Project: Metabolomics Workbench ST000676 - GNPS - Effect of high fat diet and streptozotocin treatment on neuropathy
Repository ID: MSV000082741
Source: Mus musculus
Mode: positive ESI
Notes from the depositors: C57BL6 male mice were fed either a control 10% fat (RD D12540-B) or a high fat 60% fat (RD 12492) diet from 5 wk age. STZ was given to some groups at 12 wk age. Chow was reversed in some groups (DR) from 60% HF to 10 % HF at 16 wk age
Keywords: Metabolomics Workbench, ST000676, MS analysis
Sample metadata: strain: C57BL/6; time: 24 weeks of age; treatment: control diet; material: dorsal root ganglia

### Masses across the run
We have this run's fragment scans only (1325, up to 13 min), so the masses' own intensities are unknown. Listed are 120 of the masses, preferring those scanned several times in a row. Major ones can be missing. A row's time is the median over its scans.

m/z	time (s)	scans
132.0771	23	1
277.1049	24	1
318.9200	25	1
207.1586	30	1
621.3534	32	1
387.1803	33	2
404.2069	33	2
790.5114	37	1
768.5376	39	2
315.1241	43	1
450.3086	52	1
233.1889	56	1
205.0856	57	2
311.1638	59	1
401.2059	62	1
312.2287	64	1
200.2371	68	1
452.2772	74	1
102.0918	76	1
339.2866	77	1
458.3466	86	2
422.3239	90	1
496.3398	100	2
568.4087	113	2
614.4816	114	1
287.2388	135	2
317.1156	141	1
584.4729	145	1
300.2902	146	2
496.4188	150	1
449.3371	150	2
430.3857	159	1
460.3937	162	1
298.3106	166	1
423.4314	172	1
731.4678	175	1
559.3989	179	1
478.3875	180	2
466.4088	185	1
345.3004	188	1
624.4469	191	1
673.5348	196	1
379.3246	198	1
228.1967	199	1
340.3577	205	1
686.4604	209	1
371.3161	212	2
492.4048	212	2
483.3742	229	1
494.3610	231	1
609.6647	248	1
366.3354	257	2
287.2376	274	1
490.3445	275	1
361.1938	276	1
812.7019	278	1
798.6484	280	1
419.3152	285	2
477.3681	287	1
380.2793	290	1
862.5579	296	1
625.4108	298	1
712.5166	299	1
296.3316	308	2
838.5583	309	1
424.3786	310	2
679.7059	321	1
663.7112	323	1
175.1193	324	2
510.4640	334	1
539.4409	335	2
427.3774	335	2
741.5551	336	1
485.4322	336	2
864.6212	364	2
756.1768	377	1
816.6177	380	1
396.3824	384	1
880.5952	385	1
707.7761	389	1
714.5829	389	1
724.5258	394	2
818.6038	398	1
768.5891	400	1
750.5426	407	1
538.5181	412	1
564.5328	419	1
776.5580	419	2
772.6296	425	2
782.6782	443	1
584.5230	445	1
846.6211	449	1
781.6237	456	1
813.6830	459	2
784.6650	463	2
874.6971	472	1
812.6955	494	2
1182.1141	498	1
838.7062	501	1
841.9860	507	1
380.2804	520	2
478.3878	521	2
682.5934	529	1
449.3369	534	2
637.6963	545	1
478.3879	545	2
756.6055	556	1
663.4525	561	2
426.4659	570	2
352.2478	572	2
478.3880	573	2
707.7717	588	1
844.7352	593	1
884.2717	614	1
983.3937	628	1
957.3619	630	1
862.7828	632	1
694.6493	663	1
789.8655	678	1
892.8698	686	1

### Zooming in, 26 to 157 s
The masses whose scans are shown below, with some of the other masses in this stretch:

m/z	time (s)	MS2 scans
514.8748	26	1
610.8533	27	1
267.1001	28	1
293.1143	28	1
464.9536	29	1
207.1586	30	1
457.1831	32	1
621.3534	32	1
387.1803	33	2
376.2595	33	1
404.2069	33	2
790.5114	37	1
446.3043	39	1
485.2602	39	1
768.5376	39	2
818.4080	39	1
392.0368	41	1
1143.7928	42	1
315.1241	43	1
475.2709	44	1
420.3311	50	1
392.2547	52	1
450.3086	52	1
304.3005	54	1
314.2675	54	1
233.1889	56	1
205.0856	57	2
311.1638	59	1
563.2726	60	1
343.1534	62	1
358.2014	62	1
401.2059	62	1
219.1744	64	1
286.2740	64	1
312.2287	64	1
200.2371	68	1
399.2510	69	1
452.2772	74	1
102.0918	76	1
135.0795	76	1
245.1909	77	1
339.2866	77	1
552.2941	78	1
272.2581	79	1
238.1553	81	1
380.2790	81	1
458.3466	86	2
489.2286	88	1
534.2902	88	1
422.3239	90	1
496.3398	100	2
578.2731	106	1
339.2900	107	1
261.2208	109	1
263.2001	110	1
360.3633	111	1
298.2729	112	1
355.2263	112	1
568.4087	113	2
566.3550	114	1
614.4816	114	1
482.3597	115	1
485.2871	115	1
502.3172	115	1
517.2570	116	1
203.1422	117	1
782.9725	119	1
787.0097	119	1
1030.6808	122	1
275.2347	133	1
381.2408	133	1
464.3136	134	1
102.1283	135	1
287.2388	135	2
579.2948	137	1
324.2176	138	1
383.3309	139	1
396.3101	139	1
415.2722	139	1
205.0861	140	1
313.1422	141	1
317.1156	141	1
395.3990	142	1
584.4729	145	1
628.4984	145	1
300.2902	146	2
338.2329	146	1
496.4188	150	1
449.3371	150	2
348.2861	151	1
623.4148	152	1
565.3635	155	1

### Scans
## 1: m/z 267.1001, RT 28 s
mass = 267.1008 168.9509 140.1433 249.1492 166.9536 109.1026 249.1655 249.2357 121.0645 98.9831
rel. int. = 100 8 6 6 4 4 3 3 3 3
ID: No confident formula. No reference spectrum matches.

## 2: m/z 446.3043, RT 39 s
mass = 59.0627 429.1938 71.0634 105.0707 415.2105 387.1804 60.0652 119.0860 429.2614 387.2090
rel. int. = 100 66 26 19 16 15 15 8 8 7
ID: Low-mass fragments fit 119.0860 C9H11+, 105.0707 C8H9+. No confident formula. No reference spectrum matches.

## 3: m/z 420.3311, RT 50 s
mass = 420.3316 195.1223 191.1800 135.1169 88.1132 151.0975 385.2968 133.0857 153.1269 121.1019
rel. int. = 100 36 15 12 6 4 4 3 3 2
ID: Tentative composition C22H46NO6+. Estimated probability 0.82.
Peak formulas, by exact mass: m/z 121.1019 C9H13+; m/z 135.1169 C10H15+; m/z 151.0975 C6H15O4+; m/z 153.1269 C10H17O+; m/z 191.1800 C14H23+; m/z 195.1223 C8H19O5+; m/z 385.2968 C22H41O5+; m/z 420.3316 C22H46NO6+ (precursor)

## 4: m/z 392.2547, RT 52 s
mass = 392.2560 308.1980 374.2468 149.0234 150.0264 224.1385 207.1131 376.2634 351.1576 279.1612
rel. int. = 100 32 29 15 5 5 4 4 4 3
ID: Likely formula C21H33N3O4 ([M+H]+, ion C21H34N3O4+). Estimated probability 0.93. Class: Benzene and substituted derivatives.
Peak formulas, by exact mass: m/z 149.0234 C8H5O3+; m/z 207.1131 C11H15N2O2+; m/z 224.1385 C11H18N3O2+; m/z 308.1980 C16H26N3O3+; m/z 392.2560 C21H34N3O4+ (precursor)
Ranked candidates for C21H33N3O4 [M+H]+: CC(C)(C)C(=O)Nc1cc(NC(=O)C(C)(C)C)c(O)c(NC(=O)C(C)(C)C)c1 (in silico), p=12%; something else, p=88%

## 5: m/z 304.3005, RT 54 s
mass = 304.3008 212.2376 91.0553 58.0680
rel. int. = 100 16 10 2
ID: Benzododecinium, CCCCCCCCCCCC[N+](C)(C)Cc1ccccc1 or a close isomer (C21H38N, [M]+). Estimated probability 0.95. Class: Benzene and substituted derivatives.
Peak formulas, by exact mass: m/z 91.0553 C7H7+; m/z 212.2376 C14H30N+; m/z 304.3008 C21H38N+ (precursor)

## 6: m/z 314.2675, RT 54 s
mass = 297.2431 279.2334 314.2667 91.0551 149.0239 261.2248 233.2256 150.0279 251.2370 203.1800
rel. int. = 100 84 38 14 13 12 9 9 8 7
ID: Likely formula C18H32O3 ([M+NH4]+, ion C18H36NO3+). Estimated probability 0.87.
Peak formulas, by exact mass: m/z 91.0551 C7H7+; m/z 203.1800 C15H23+; m/z 233.2256 C17H29+; m/z 251.2370 C17H31O+; m/z 279.2334 C18H31O2+; m/z 297.2431 C18H33O3+; m/z 314.2667 C18H36NO3+ (precursor)

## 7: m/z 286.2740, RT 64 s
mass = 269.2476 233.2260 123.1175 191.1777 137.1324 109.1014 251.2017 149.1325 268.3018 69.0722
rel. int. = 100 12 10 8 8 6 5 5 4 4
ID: The ion is C17H36NO2+. Estimated probability 1.00.
Peak formulas, by exact mass: m/z 109.1014 C8H13+; m/z 123.1175 C9H15+; m/z 137.1324 C10H17+; m/z 149.1325 C11H17+; m/z 233.2260 C17H29+; m/z 269.2476 C17H33O2+

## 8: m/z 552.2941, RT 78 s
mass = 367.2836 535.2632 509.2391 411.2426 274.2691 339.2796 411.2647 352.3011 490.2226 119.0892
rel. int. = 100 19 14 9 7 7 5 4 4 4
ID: A weak lead: PS 19:1, C25H46NO10P, [M+H]+. Estimated probability 0.65.
Peak formulas, by exact mass: m/z 367.2836 C22H39O4+; m/z 411.2647 C23H40O4P+; m/z 509.2391 C22H40NO10P+•

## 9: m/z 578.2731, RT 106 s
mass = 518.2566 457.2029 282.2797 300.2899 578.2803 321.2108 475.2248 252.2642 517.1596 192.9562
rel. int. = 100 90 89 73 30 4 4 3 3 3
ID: Candidate ion formulas, none certain: C33H40NO8+, score 0.29. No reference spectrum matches.

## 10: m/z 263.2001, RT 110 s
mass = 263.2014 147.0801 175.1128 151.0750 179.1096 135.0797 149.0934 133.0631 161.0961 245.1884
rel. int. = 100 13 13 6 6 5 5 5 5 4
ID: The ion is C17H27O2+. A better scan would help confirm this. Estimated probability 0.93.
Peak formulas, by exact mass: m/z 135.0797 C9H11O+; m/z 147.0801 C10H11O+; m/z 151.0750 C9H11O2+; m/z 161.0961 C11H13O+; m/z 175.1128 C12H15O+; m/z 263.2014 C17H27O2+ (precursor)
Ranked candidates for C17H26O2 [M+H]+: COc1cc(C)cc2c1C(C)CCC2C(C)CCO, p=8%; COc1cc2c(cc1C)C(C(C)CCO)CCC2C, p=4%; something else, p=88%

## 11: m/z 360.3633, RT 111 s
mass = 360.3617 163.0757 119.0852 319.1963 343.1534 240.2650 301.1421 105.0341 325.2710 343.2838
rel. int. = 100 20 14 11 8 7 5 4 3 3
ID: The ion is C25H46N+. A better scan would help confirm this.

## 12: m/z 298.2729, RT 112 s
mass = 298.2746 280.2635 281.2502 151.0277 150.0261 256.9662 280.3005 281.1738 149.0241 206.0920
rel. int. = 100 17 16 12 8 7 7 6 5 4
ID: The ion is C18H36NO2+.

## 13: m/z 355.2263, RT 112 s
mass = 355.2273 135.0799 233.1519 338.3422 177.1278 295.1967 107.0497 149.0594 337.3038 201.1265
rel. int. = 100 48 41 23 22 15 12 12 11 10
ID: The ion is C23H31O3+.

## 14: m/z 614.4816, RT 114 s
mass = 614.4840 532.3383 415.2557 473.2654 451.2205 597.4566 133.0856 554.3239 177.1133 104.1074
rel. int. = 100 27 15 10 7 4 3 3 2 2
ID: Likely formula C31H64O10 ([M+NH4]+, ion C31H68NO10+).

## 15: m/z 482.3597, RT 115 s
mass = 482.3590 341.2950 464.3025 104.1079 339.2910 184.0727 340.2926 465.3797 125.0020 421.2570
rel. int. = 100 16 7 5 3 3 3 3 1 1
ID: A weak lead: LPC O-16:0, C24H52NO6P, [M+H]+. Estimated probability 0.68.
Peak formulas, by exact mass: m/z 104.1079 C5H14NO+; m/z 184.0727 C5H15NO4P+; m/z 339.2910 C21H39O3+; m/z 482.3590 C24H53NO6P+ (precursor)

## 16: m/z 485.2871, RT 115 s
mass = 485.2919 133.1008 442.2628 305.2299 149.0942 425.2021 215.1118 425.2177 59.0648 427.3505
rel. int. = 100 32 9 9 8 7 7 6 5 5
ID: Tentative composition C29H41O6+. A better scan would help confirm this.

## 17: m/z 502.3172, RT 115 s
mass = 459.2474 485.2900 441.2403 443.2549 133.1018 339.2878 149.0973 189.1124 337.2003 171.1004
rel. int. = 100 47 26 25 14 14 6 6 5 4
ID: Tentative composition C29H44NO6+. The call may need more than this one scan.

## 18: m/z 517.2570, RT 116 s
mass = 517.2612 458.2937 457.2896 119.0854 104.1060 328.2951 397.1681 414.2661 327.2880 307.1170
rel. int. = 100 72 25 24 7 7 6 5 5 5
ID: Low-mass fragments fit 119.0854 C9H11+, 104.1060 C5H14NO+. No confident formula. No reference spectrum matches.

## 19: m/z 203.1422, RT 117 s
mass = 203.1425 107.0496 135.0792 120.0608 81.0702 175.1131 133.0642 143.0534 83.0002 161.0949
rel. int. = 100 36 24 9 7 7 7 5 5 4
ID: The ion is C14H19O+. A better scan would help confirm this.

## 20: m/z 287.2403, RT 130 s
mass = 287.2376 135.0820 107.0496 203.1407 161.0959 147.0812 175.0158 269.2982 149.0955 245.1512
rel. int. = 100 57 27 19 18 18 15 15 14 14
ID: No confident formula. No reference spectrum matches.

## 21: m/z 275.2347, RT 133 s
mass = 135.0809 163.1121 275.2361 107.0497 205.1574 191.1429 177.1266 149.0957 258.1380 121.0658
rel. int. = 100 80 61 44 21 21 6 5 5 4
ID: Candidate ion formulas, none certain: C19H31O+, score 0.51. Assuming C19H31O+: assigned ions: 205.1574 C14H21O+, 191.1429 C13H19O+, 177.1266 C12H17O+, 163.1121 C11H15O+, 149.0957 C10H13O+, 135.0809 C9H11O+, 121.0658 C8H9O+, 107.0497 C7H7O+. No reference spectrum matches.

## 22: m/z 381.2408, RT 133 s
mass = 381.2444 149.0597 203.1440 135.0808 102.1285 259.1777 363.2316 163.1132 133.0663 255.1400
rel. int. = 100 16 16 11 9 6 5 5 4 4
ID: Likely formula C25H32O3 ([M+H]+, ion C25H33O3+). A better scan would help confirm this. Estimated probability 0.76.
Peak formulas, by exact mass: m/z 135.0808 C9H11O+; m/z 149.0597 C9H9O2+; m/z 203.1440 C14H19O+; m/z 363.2316 C25H31O2+; m/z 381.2444 C25H33O3+ (precursor)
Ranked candidates for C25H32O3 [M+H]+: Nilestriol, C#CC1(O)C(O)CC2C3CCc4cc(OC5CCCC5)ccc4C3CCC21C, p=34%; COc1ccc(C2(C)CCC(C(C)C)C(c3ccc(OC(C)=O)cc3)C2)cc1, p=3%; COc1ccc(C2(c3ccc(OC(C)=O)cc3)CC(C)C(C)C(C)(C)C2)cc1, p=3%; something else, p=60%

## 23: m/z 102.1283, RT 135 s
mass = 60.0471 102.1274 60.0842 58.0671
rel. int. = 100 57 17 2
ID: Tentative composition C6H16N+.

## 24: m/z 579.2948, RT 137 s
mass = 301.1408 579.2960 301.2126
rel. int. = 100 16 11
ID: Tentative composition C32H44NaO8+. Estimated probability 0.72.
Peak formulas, by exact mass: m/z 301.1408 C16H22NaO4+; m/z 301.2126 C18H30NaO2+; m/z 579.2960 C32H44NaO8+ (precursor)

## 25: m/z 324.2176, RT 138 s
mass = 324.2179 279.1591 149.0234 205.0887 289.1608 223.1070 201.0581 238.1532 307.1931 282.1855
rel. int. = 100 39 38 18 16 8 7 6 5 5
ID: Tentative composition C18H30NO4+. A better scan would help confirm this. Estimated probability 0.88.
Peak formulas, by exact mass: m/z 149.0234 C8H5O3+; m/z 279.1591 C16H23O4+; m/z 324.2179 C18H30NO4+ (precursor)

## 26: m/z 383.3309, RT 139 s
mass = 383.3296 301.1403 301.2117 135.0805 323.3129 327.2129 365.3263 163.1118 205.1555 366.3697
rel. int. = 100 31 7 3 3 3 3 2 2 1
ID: Tentative composition C27H43O+. The call may need more than this one scan.

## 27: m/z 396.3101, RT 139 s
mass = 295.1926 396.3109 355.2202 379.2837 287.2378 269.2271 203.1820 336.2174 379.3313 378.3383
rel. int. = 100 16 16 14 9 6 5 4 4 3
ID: The ion is C23H42NO4+.

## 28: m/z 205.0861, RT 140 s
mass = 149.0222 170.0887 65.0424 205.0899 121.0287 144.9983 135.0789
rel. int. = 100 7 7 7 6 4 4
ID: Tentative composition C12H13O3+. A better scan would help confirm this.

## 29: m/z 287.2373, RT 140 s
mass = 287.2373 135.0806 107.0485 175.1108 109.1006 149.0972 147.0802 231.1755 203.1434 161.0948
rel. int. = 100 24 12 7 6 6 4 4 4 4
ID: Likely formula C20H30O ([M+H]+, ion C20H31O+). Estimated probability 0.86.
Peak formulas, by exact mass: m/z 107.0485 C7H7O+; m/z 109.1006 C8H13+; m/z 135.0806 C9H11O+; m/z 147.0802 C10H11O+; m/z 149.0972 C10H13O+; m/z 175.1108 C12H15O+; m/z 203.1434 C14H19O+; m/z 231.1755 C16H23O+; m/z 287.2373 C20H31O+ (precursor)

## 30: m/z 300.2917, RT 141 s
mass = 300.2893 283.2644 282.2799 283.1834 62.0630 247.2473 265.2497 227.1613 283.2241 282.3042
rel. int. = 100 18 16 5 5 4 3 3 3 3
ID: Tentatively Palmitoylethanolamide, CCCCCCCCCCCCCCCC(=O)NCCO or a related isomer (C18H37NO2, [M+H]+). Estimated probability 0.50.
Peak formulas, by exact mass: m/z 282.2799 C18H36NO+; m/z 283.2644 C18H35O2+; m/z 300.2893 C18H38NO2+ (precursor)

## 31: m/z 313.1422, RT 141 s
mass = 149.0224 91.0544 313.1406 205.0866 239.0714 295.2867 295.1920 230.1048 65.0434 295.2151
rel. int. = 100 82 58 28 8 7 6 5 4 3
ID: Candidate ion formulas, none certain: C19H21O4+, score 0.82. Top candidate: [M+H]+ of C19H20O4. Assuming C19H21O4+: fragments: 239.0714 C15H11O3+, 205.0866 C12H13O3+, 149.0224 C8H5O3+, 91.0544 C7H7+. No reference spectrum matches.

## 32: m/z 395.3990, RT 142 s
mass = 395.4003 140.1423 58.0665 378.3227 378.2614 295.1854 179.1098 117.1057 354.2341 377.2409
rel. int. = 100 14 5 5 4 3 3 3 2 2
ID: Tentative composition C25H51N2O+.

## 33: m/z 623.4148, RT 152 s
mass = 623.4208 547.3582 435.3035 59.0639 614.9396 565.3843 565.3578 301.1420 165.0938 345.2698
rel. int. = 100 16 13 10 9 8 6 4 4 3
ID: Tentative composition C31H61NO9P+. What was isolated is the M+1 isotope of that ion.

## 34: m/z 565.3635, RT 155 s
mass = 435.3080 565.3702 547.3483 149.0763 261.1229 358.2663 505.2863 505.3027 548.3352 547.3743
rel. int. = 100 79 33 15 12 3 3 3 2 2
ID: Likely formula C31H52N2O5S ([M+H]+, ion C31H53N2O5S+). Estimated probability 0.94. Class: Fatty Acyls.
Peak formulas, by exact mass: m/z 261.1229 C14H17N2O3+; m/z 565.3702 C31H53N2O5S+ (precursor)

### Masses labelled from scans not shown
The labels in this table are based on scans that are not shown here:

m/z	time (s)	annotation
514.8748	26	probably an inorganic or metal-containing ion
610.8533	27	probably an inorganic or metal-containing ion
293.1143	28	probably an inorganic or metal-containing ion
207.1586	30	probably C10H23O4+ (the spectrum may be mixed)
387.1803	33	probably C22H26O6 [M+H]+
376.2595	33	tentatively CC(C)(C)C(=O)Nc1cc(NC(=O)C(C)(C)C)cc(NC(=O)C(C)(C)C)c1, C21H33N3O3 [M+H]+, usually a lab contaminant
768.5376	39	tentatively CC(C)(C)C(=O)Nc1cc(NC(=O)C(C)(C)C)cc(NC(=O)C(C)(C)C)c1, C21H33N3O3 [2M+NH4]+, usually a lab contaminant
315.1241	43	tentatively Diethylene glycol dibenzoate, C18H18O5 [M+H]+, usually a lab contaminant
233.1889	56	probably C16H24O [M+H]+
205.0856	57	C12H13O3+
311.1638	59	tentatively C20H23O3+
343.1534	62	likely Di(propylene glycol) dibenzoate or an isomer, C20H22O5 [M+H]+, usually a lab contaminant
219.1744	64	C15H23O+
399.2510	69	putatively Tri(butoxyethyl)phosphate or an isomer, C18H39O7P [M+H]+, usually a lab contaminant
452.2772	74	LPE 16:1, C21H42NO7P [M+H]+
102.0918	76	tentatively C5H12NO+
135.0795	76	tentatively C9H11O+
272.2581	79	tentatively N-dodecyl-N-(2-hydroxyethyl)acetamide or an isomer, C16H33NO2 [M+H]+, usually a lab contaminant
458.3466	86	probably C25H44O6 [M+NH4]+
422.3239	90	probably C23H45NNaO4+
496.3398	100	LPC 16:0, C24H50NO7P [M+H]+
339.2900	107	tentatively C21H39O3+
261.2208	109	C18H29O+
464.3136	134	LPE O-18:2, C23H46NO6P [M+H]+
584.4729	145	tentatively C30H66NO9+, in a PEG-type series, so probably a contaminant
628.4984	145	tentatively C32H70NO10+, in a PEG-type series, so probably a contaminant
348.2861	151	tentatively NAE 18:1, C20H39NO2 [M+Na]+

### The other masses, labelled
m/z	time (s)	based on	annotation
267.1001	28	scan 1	unknown
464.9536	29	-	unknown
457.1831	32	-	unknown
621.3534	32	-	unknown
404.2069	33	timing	probably [M+NH4]+ of the molecule that gives 387.1803 (C22H26O6)
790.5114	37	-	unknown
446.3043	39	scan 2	unknown
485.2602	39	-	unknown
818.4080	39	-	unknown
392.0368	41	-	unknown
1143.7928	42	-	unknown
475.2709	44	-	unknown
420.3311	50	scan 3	tentatively C22H46NO6+
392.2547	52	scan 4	probably C21H33N3O4 [M+H]+
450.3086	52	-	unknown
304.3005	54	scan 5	Benzododecinium or an isomer, C21H38N [M]+, usually a lab contaminant
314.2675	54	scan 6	probably C18H32O3 [M+NH4]+
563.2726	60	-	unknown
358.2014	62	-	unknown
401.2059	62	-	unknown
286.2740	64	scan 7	C17H36NO2+
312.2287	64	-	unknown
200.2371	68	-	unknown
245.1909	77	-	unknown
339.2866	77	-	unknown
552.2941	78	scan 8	tentatively PS 19:1, C25H46NO10P [M+H]+
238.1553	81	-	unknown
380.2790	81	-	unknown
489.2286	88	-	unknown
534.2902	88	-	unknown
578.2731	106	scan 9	unknown
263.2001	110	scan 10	probably C17H27O2+
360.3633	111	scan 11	probably C25H46N+
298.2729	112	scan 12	probably C18H36NO2+
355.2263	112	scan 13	probably C23H31O3+
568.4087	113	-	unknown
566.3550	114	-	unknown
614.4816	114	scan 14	probably C31H64O10 [M+NH4]+
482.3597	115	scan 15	tentatively LPC O-16:0, C24H52NO6P [M+H]+
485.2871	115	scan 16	tentatively C29H41O6+
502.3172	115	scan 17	tentatively C29H44NO6+
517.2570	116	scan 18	unknown
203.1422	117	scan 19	probably C14H19O+
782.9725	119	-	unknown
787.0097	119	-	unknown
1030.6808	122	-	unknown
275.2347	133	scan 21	unknown
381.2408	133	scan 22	probably C25H32O3 [M+H]+
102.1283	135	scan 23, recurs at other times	tentatively C6H16N+ (perhaps background, or a peak's tail)
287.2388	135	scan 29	probably C20H30O [M+H]+
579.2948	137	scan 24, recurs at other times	tentatively C32H44NaO8+ (perhaps background, or a peak's tail)
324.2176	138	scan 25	tentatively C18H30NO4+
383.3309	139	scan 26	tentatively C27H43O+
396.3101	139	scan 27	probably C23H42NO4+
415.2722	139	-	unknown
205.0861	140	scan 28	tentatively C12H13O3+
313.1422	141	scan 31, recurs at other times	unknown (perhaps background, or a peak's tail)
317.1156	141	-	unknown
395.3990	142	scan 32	tentatively C25H51N2O+
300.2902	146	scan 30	tentatively Palmitoylethanolamide or an isomer, C18H37NO2 [M+H]+
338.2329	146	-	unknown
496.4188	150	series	probably an ethoxylated polymer, one of a series with steps of C2H4O
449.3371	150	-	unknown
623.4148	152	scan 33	perhaps an isotope peak of C31H61NO9P+
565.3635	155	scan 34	probably C31H52N2O5S [M+H]+

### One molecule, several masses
- At 33 s, 2 masses probably come from one molecule, C22H26O6: 387.1803 [M+H]+ and 404.2069 [M+NH4]+.